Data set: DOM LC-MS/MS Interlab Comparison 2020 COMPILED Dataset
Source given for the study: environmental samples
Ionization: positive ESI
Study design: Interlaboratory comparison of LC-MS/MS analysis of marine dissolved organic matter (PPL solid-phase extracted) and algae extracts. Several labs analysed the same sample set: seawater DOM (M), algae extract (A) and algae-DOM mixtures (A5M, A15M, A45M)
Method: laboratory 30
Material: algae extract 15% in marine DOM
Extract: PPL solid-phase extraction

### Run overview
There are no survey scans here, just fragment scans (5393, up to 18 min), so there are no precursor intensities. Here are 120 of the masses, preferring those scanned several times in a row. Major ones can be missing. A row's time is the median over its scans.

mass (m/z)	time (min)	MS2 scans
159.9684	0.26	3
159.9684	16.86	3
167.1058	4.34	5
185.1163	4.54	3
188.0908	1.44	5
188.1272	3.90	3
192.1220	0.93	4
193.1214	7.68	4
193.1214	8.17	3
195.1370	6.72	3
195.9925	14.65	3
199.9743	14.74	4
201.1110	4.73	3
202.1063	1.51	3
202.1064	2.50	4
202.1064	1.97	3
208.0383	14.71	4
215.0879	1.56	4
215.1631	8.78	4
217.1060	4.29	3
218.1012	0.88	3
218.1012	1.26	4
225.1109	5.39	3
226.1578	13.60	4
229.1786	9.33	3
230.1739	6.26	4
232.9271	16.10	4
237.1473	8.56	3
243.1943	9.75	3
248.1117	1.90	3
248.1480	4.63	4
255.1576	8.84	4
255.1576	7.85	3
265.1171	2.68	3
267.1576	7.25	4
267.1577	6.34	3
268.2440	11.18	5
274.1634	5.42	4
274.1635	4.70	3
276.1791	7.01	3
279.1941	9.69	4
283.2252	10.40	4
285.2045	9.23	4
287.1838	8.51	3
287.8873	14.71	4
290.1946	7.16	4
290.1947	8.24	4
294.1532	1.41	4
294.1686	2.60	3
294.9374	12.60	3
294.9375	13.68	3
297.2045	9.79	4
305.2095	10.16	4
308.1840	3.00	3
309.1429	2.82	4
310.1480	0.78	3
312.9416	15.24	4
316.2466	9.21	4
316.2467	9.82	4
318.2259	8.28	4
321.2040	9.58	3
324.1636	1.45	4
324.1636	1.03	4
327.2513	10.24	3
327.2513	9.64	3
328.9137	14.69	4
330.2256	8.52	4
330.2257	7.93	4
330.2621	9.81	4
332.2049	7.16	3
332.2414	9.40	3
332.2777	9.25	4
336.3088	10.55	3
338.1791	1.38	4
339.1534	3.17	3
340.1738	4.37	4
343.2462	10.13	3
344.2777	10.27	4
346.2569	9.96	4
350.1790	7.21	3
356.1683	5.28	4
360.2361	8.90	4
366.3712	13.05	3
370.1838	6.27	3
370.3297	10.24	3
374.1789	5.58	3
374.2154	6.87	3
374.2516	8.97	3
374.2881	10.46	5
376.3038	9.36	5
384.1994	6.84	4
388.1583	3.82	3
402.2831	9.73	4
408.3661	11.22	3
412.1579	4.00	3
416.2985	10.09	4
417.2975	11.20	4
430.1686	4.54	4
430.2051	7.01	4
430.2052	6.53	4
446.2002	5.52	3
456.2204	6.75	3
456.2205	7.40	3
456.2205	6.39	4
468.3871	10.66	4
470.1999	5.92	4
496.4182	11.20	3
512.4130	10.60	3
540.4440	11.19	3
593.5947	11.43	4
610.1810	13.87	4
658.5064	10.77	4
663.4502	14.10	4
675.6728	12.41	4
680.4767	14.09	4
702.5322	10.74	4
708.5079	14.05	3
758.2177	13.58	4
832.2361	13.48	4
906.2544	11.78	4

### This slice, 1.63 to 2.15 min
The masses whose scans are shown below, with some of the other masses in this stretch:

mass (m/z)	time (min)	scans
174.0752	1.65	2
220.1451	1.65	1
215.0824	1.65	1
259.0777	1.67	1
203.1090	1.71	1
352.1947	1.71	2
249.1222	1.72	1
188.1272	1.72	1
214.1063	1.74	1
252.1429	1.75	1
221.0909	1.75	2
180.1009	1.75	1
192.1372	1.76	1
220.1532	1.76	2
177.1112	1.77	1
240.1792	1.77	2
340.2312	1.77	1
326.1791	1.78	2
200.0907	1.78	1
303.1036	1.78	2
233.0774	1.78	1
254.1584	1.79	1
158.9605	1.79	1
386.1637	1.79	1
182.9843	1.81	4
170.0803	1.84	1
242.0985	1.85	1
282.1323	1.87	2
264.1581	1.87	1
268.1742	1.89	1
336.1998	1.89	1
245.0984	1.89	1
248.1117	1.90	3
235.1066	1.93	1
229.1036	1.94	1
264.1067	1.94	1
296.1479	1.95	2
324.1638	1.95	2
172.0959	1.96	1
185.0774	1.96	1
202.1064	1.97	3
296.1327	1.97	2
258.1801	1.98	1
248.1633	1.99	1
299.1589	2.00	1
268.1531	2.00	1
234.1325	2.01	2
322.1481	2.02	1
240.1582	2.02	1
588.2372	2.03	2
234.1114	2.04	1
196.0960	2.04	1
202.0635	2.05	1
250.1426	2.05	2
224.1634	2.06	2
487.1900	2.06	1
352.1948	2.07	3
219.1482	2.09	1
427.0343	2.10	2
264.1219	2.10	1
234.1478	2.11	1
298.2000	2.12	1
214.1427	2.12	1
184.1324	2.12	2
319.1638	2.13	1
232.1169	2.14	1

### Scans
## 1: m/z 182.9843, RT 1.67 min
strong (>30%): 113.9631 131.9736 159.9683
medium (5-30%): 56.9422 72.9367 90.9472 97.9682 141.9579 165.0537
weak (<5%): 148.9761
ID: Likely inorganic or metal-containing ion.

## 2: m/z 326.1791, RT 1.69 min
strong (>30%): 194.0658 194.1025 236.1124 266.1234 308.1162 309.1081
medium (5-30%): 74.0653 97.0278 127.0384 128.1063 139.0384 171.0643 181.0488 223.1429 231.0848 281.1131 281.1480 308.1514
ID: Tentative composition C13H28NO8+. The call may need more than this one scan.

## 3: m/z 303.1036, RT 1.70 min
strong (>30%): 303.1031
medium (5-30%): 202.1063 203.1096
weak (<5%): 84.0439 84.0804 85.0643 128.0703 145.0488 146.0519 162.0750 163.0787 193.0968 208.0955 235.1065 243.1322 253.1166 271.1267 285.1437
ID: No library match. No formula scored well. By mass alone: 162.0750 C6H12NO4+, 145.0488 C6H9O4+, 85.0643 C5H9O+, 84.0804 C5H10N+, 84.0439 C4H6NO+.

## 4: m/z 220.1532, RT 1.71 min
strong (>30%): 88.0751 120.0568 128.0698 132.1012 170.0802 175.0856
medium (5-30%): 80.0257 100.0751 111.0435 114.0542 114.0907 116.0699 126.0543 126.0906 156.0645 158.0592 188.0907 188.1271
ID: Likely formula C10H21NO4 ([M+H]+, ion C10H22NO4+).
Peak formulas, by exact mass:
188.1271: C9H18NO3+ (loss of CH4O)
132.1012: C6H14NO2+ (loss of C4H8O2)
126.0906: C7H12NO+
120.0568: C8H8O+•
116.0699: C5H10NO2+
114.0907: C6H12NO+
114.0542: C5H8NO2+
111.0435: C6H7O2+
100.0751: C5H10NO+
88.0751: C4H10NO+
80.0257: C5H4O+•

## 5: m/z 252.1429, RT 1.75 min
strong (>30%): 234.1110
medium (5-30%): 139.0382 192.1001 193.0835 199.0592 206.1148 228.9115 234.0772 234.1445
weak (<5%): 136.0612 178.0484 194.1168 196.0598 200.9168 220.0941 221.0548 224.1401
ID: Tentative composition C10H22NO6+. Another ion of the same compound would help confirm this.

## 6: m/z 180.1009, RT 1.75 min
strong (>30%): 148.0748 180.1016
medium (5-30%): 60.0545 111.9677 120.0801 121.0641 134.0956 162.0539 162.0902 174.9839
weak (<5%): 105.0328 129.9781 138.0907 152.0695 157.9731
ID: Likely formula C10H13NO2 ([M+H]+, ion C10H14NO2+).
Peak formulas, by exact mass:
180.1016: precursor
162.0902: C10H12NO+ (loss of H2O)
148.0748: C9H10NO+ (loss of CH4O)
134.0956: C9H12N+ (loss of CH2O2)
121.0641: C8H9O+ (loss of C2H5NO)
120.0801: C8H10N+ (loss of C2H4O2)
105.0328: C7H5O+ (loss of C3H9NO)

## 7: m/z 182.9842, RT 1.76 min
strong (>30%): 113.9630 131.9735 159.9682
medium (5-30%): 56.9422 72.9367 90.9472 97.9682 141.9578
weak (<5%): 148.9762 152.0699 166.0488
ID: Likely inorganic or metal-containing ion.

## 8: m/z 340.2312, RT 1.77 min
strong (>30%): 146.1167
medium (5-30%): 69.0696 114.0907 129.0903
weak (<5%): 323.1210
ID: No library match. Ranked ion formulas (unconfirmed): C15H34NO7+, score 0.77. Assuming C15H34NO7+: fragments: 129.0903 C7H13O2+, 69.0696 C5H9+.

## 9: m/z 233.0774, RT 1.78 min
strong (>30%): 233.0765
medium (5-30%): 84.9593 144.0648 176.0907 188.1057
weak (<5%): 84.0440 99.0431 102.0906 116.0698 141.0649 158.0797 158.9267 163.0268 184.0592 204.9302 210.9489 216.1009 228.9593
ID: Ion formula C11H14NaO4+; adduct and structure open. Another ion of the same compound would help confirm this.

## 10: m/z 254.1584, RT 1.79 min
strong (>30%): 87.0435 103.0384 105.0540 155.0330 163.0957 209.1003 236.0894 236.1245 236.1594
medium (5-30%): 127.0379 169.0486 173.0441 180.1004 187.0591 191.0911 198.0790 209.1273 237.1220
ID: Tentative composition C10H24NO6+. The call may need more than this one scan.
Possible structures for C10H20O6 [M+NH4]+ (probability):
O=CCOCCOCCOCCOCCO, p=16%
OCCOCCOCCOCC1OCCO1 (in silico), p=6%
not listed, p=78%
Peak formulas, by exact mass:
209.1003: C8H17O6+ (loss of C2H7N)
191.0911: C8H15O5+
163.0957: C7H15O4+ (loss of C3H9NO2)
127.0379: C6H7O3+
105.0540: C4H9O3+
103.0384: C4H7O3+
87.0435: C4H7O2+

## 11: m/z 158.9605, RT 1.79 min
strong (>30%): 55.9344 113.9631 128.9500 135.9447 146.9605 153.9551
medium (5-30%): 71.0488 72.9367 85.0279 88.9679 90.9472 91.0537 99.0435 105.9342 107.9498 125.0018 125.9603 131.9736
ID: Likely inorganic or metal-containing ion.

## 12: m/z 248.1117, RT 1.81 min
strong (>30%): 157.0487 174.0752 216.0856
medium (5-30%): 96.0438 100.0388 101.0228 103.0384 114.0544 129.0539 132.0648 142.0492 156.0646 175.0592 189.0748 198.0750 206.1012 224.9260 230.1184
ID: Likely formula C10H17NO6 ([M+H]+, ion C10H18NO6+). Likely class: Carboxylic acids and derivatives.
Peak formulas, by exact mass:
216.0856: C9H14NO5+ (loss of CH4O)
206.1012: C8H16NO5+ (loss of C2H2O)
198.0750: C9H12NO4+
189.0748: C8H13O5+ (loss of C2H5NO)
175.0592: C7H11O5+ (loss of C3H7NO)
174.0752: C7H12NO4+ (loss of C3H6O2)
157.0487: C7H9O4+ (loss of C3H9NO2)
156.0646: C7H10NO3+ (loss of C3H8O3)
142.0492: C6H8NO3+
132.0648: C5H10NO3+
129.0539: C6H9O3+
114.0544: C5H8NO2+
103.0384: C4H7O3+
101.0228: C4H5O3+
100.0388: C4H6NO2+
96.0438: C5H6NO+

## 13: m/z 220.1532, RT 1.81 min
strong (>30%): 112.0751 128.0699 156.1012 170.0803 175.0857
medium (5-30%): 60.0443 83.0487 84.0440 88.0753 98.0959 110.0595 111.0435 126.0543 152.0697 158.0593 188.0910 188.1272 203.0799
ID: Likely formula C10H21NO4 ([M+H]+, ion C10H22NO4+).

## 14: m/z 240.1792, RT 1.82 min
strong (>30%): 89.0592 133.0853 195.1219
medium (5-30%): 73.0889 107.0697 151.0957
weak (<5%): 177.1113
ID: Likely 3,6,9,12-Tetraoxatetradecan-1-ol, CCOCCOCCOCCOCCO (C10H22O5, [M+NH4]+). Likely class: Organooxygen compounds.
Possible structures for C10H22O5 [M+NH4]+ (probability):
3,6,9,12-Tetraoxatetradecan-1-ol, CCOCCOCCOCCOCCO, p=72%
not listed, p=28%
Peak formulas, by exact mass:
195.1219: C8H19O5+ (loss of C2H7N)
151.0957: C6H15O4+ (loss of C4H11NO)
107.0697: C4H11O3+
89.0592: C4H9O2+

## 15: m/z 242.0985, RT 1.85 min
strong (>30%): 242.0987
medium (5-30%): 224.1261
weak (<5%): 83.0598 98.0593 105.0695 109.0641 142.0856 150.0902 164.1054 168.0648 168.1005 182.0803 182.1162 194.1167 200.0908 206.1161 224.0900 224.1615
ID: Ion formula C9H17NNaO5+; adduct and structure open. Another ion of the same compound would help confirm this.

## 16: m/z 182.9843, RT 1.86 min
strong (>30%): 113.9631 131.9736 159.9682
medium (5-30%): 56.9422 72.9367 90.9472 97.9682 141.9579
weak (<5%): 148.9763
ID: Likely inorganic or metal-containing ion.

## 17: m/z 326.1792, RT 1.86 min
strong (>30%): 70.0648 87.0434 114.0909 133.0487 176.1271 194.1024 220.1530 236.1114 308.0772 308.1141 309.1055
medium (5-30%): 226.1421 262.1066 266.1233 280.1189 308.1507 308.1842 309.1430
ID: Tentative composition C13H28NO8+. The call may need more than this one scan.
Possible structures for C13H27NO8 [M+H]+ (probability):
NC(=O)OCCOCCOCCOCCOCCOCCO, p=30%
not listed, p=70%
Peak formulas, by exact mass:
236.1114: C9H18NO6+ (loss of C4H10O2)
226.1421: C12H20NO3+
220.1530: C10H22NO4+
176.1271: C8H18NO3+
133.0487: C5H9O4+
114.0909: C6H12NO+
87.0434: C4H7O2+
70.0648: C4H8N+

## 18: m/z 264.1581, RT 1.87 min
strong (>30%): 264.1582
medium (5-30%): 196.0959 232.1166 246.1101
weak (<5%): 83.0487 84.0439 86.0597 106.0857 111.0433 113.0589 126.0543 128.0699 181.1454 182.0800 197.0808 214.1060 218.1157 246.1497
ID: Tentative composition C15H22NO3+.
Peak formulas, by exact mass:
264.1582: precursor
218.1157: C13H16NO2+ (loss of C2H6O)
196.0959: C10H14NO3+ (loss of C5H8)
182.0800: C9H12NO3+ (loss of C6H10)
128.0699: C6H10NO2+
126.0543: C6H8NO2+
113.0589: C6H9O2+
111.0433: C6H7O2+
106.0857: C4H12NO2+
86.0597: C4H8NO+
84.0439: C4H6NO+
83.0487: C5H7O+

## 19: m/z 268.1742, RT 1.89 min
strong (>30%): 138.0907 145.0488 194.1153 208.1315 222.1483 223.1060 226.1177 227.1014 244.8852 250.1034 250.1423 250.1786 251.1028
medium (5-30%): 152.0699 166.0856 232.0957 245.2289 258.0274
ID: Tentative composition C11H26NO6+. The call may need more than this one scan.

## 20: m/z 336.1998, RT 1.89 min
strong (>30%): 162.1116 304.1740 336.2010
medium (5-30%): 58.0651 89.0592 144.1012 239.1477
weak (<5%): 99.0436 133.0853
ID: Likely formula C15H29NO7 ([M+H]+, ion C15H30NO7+).
Peak formulas, by exact mass:
336.2010: precursor
304.1740: C14H26NO6+ (loss of CH4O)
239.1477: C10H23O6+ (loss of C5H7NO)
162.1116: C7H16NO3+
144.1012: C7H14NO2+
133.0853: C6H13O3+
99.0436: C5H7O2+
89.0592: C4H9O2+
58.0651: C3H8N+

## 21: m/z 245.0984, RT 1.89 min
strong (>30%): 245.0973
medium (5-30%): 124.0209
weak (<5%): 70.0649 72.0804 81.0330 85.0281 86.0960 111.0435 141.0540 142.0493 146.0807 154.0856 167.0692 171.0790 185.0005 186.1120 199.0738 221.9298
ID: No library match. No formula scored well. By mass alone: 171.0790 C12H11O+, 154.0856 C8H12NO2+, 81.0330 C5H5O+.

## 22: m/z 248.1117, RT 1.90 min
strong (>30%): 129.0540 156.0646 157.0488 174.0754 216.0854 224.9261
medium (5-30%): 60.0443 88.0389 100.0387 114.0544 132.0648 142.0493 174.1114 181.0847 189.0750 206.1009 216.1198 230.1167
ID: Tentative composition C10H18NO6+.
Peak formulas, by exact mass:
216.0854: C9H14NO5+ (loss of CH4O)
206.1009: C8H16NO5+ (loss of C2H2O)
189.0750: C8H13O5+ (loss of C2H5NO)
174.1114: C8H16NO3+ (loss of C2H2O3)
174.0754: C7H12NO4+ (loss of C3H6O2)
157.0488: C7H9O4+ (loss of C3H9NO2)
156.0646: C7H10NO3+ (loss of C3H8O3)
142.0493: C6H8NO3+
132.0648: C5H10NO3+
129.0540: C6H9O3+
114.0544: C5H8NO2+
100.0387: C4H6NO2+
88.0389: C3H6NO2+
60.0443: C2H6NO+

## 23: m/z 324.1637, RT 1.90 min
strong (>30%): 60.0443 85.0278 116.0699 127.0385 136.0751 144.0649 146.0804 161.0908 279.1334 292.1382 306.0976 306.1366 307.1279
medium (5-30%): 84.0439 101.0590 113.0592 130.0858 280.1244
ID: Likely formula C13H25NO8 ([M+H]+, ion C13H26NO8+). Likely class: Organooxygen compounds. A better scan would help confirm this.
Peak formulas, by exact mass:
292.1382: C12H22NO7+ (loss of CH4O)
146.0804: C6H12NO3+
144.0649: C6H10NO3+
136.0751: C8H10NO+
130.0858: C6H12NO2+
127.0385: C6H7O3+
116.0699: C5H10NO2+
113.0592: C6H9O2+
101.0590: C5H9O2+
85.0278: C4H5O2+
84.0439: C4H6NO+
60.0443: C2H6NO+

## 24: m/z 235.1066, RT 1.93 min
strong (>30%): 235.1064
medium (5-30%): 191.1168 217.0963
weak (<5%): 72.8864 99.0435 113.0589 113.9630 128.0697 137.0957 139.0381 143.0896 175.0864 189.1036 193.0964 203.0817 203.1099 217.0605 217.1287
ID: Likely formula C12H14N2O3 ([M+H]+, ion C12H15N2O3+).
Peak formulas, by exact mass:
235.1064: precursor
217.0963: C12H13N2O2+ (loss of H2O)
193.0964: C10H13N2O2+ (loss of C2H2O)
191.1168: C11H15N2O+ (loss of CO2)
175.0864: C10H11N2O+ (loss of C2H4O2)
139.0381: C7H7O3+ (loss of C5H8N2)
137.0957: C9H13O+ (loss of C3H2N2O2)
128.0697: C6H10NO2+
113.0589: C6H9O2+
99.0435: C5H7O2+

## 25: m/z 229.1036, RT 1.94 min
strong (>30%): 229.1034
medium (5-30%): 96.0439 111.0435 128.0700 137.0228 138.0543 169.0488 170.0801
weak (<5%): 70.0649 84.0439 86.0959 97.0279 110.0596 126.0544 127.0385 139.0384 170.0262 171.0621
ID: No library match. No formula scored well. By mass alone: 170.0801 C8H12NO3+, 169.0488 C8H9O4+, 110.0596 C6H8NO+, 96.0439 C5H6NO+, 86.0959 C5H12N+, 84.0439 C4H6NO+.

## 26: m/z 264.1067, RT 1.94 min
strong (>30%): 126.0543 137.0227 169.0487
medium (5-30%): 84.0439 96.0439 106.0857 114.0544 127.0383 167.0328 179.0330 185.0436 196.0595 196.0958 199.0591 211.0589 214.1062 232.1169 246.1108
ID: Tentative composition C10H18NO7+.
Peak formulas, by exact mass:
211.0589: C10H11O5+ (loss of 2 H2O + NH3)
199.0591: C9H11O5+
196.0595: C9H10NO4+
185.0436: C8H9O5+
179.0330: C9H7O4+
169.0487: C8H9O4+
167.0328: C8H7O4+
137.0227: C7H5O3+
127.0383: C6H7O3+

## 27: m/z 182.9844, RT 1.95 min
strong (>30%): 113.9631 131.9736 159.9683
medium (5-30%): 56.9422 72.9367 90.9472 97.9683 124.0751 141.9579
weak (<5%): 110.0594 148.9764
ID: Likely inorganic or metal-containing ion.

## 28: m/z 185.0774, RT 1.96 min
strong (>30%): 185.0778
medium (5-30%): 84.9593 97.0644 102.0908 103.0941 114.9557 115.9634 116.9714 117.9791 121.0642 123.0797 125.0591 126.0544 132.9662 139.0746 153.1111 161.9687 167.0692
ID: Tentative composition C7H14NaO4+. The call may need more than this one scan.

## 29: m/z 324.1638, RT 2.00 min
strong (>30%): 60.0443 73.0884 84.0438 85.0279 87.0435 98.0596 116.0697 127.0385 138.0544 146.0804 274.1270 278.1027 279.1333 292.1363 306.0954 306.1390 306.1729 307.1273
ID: Likely formula C13H25NO8 ([M+H]+, ion C13H26NO8+). Likely class: Organooxygen compounds. A better scan would help confirm this.
Peak formulas, by exact mass:
274.1270: C12H20NO6+
146.0804: C6H12NO3+
138.0544: C7H8NO2+
127.0385: C6H7O3+
116.0697: C5H10NO2+
98.0596: C5H8NO+
87.0435: C4H7O2+
85.0279: C4H5O2+
84.0438: C4H6NO+
60.0443: C2H6NO+

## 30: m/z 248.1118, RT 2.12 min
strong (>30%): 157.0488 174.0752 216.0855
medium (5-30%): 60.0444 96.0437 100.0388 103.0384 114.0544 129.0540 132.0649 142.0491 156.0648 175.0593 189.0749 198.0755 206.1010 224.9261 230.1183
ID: Likely formula C10H17NO6 ([M+H]+, ion C10H18NO6+). Likely class: Carboxylic acids and derivatives.
Peak formulas, by exact mass:
216.0855: C9H14NO5+ (loss of CH4O)
206.1010: C8H16NO5+ (loss of C2H2O)
198.0755: C9H12NO4+
189.0749: C8H13O5+ (loss of C2H5NO)
175.0593: C7H11O5+ (loss of C3H7NO)
174.0752: C7H12NO4+ (loss of C3H6O2)
157.0488: C7H9O4+ (loss of C3H9NO2)
156.0648: C7H10NO3+ (loss of C3H8O3)
142.0491: C6H8NO3+
132.0649: C5H10NO3+
129.0540: C6H9O3+
114.0544: C5H8NO2+
103.0384: C4H7O3+
100.0388: C4H6NO2+
96.0437: C5H6NO+
60.0444: C2H6NO+

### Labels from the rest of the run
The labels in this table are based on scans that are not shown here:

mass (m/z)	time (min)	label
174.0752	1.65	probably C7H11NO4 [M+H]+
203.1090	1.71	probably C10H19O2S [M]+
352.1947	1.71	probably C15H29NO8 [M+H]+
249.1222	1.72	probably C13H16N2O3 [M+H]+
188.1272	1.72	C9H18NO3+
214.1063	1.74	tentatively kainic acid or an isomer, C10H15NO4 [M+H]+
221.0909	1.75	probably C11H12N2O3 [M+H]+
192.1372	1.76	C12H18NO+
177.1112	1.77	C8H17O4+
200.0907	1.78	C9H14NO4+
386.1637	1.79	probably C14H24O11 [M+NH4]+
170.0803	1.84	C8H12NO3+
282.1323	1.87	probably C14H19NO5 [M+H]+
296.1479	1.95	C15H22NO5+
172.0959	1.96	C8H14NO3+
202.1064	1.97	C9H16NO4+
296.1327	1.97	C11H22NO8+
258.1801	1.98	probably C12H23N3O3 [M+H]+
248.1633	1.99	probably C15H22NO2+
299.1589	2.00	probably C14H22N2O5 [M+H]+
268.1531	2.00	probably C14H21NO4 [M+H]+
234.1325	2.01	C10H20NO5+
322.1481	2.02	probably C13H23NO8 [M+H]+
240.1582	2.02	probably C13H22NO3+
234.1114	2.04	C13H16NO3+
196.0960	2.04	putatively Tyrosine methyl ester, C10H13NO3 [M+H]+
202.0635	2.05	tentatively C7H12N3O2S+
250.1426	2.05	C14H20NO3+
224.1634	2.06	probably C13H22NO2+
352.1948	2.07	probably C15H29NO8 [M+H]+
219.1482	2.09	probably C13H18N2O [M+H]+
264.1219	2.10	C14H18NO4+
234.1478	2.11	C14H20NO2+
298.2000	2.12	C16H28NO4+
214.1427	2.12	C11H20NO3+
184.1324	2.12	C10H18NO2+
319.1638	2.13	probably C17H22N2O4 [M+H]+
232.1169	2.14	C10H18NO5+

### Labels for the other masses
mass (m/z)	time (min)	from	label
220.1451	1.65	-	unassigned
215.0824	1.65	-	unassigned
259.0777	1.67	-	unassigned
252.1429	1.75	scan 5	tentatively C10H22NO6+
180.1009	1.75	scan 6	probably C10H13NO2 [M+H]+
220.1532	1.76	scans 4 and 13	probably C10H21NO4 [M+H]+
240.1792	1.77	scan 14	likely 3,6,9,12-Tetraoxatetradecan-1-ol, C10H22O5 [M+NH4]+, usually a lab contaminant
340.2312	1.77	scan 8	unassigned
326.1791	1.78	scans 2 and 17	tentatively C13H28NO8+
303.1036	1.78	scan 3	unassigned
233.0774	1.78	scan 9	probably C11H14NaO4+
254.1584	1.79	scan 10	tentatively C10H24NO6+
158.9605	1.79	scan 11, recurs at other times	probably an inorganic or metal-containing ion (perhaps background, or a peak's tail)
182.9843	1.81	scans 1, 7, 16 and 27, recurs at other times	probably an inorganic or metal-containing ion (perhaps background, or a peak's tail)
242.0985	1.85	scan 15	probably C9H17NNaO5+
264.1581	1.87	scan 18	tentatively C15H22NO3+
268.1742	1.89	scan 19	tentatively C11H26NO6+
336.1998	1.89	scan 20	probably C15H29NO7 [M+H]+
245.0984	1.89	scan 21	unassigned
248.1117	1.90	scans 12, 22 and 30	probably C10H17NO6 [M+H]+
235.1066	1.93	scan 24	probably C12H14N2O3 [M+H]+
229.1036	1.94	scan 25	unassigned
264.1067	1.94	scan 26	tentatively C10H18NO7+
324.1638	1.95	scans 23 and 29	probably C13H25NO8 [M+H]+
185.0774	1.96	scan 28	tentatively C7H14NaO4+
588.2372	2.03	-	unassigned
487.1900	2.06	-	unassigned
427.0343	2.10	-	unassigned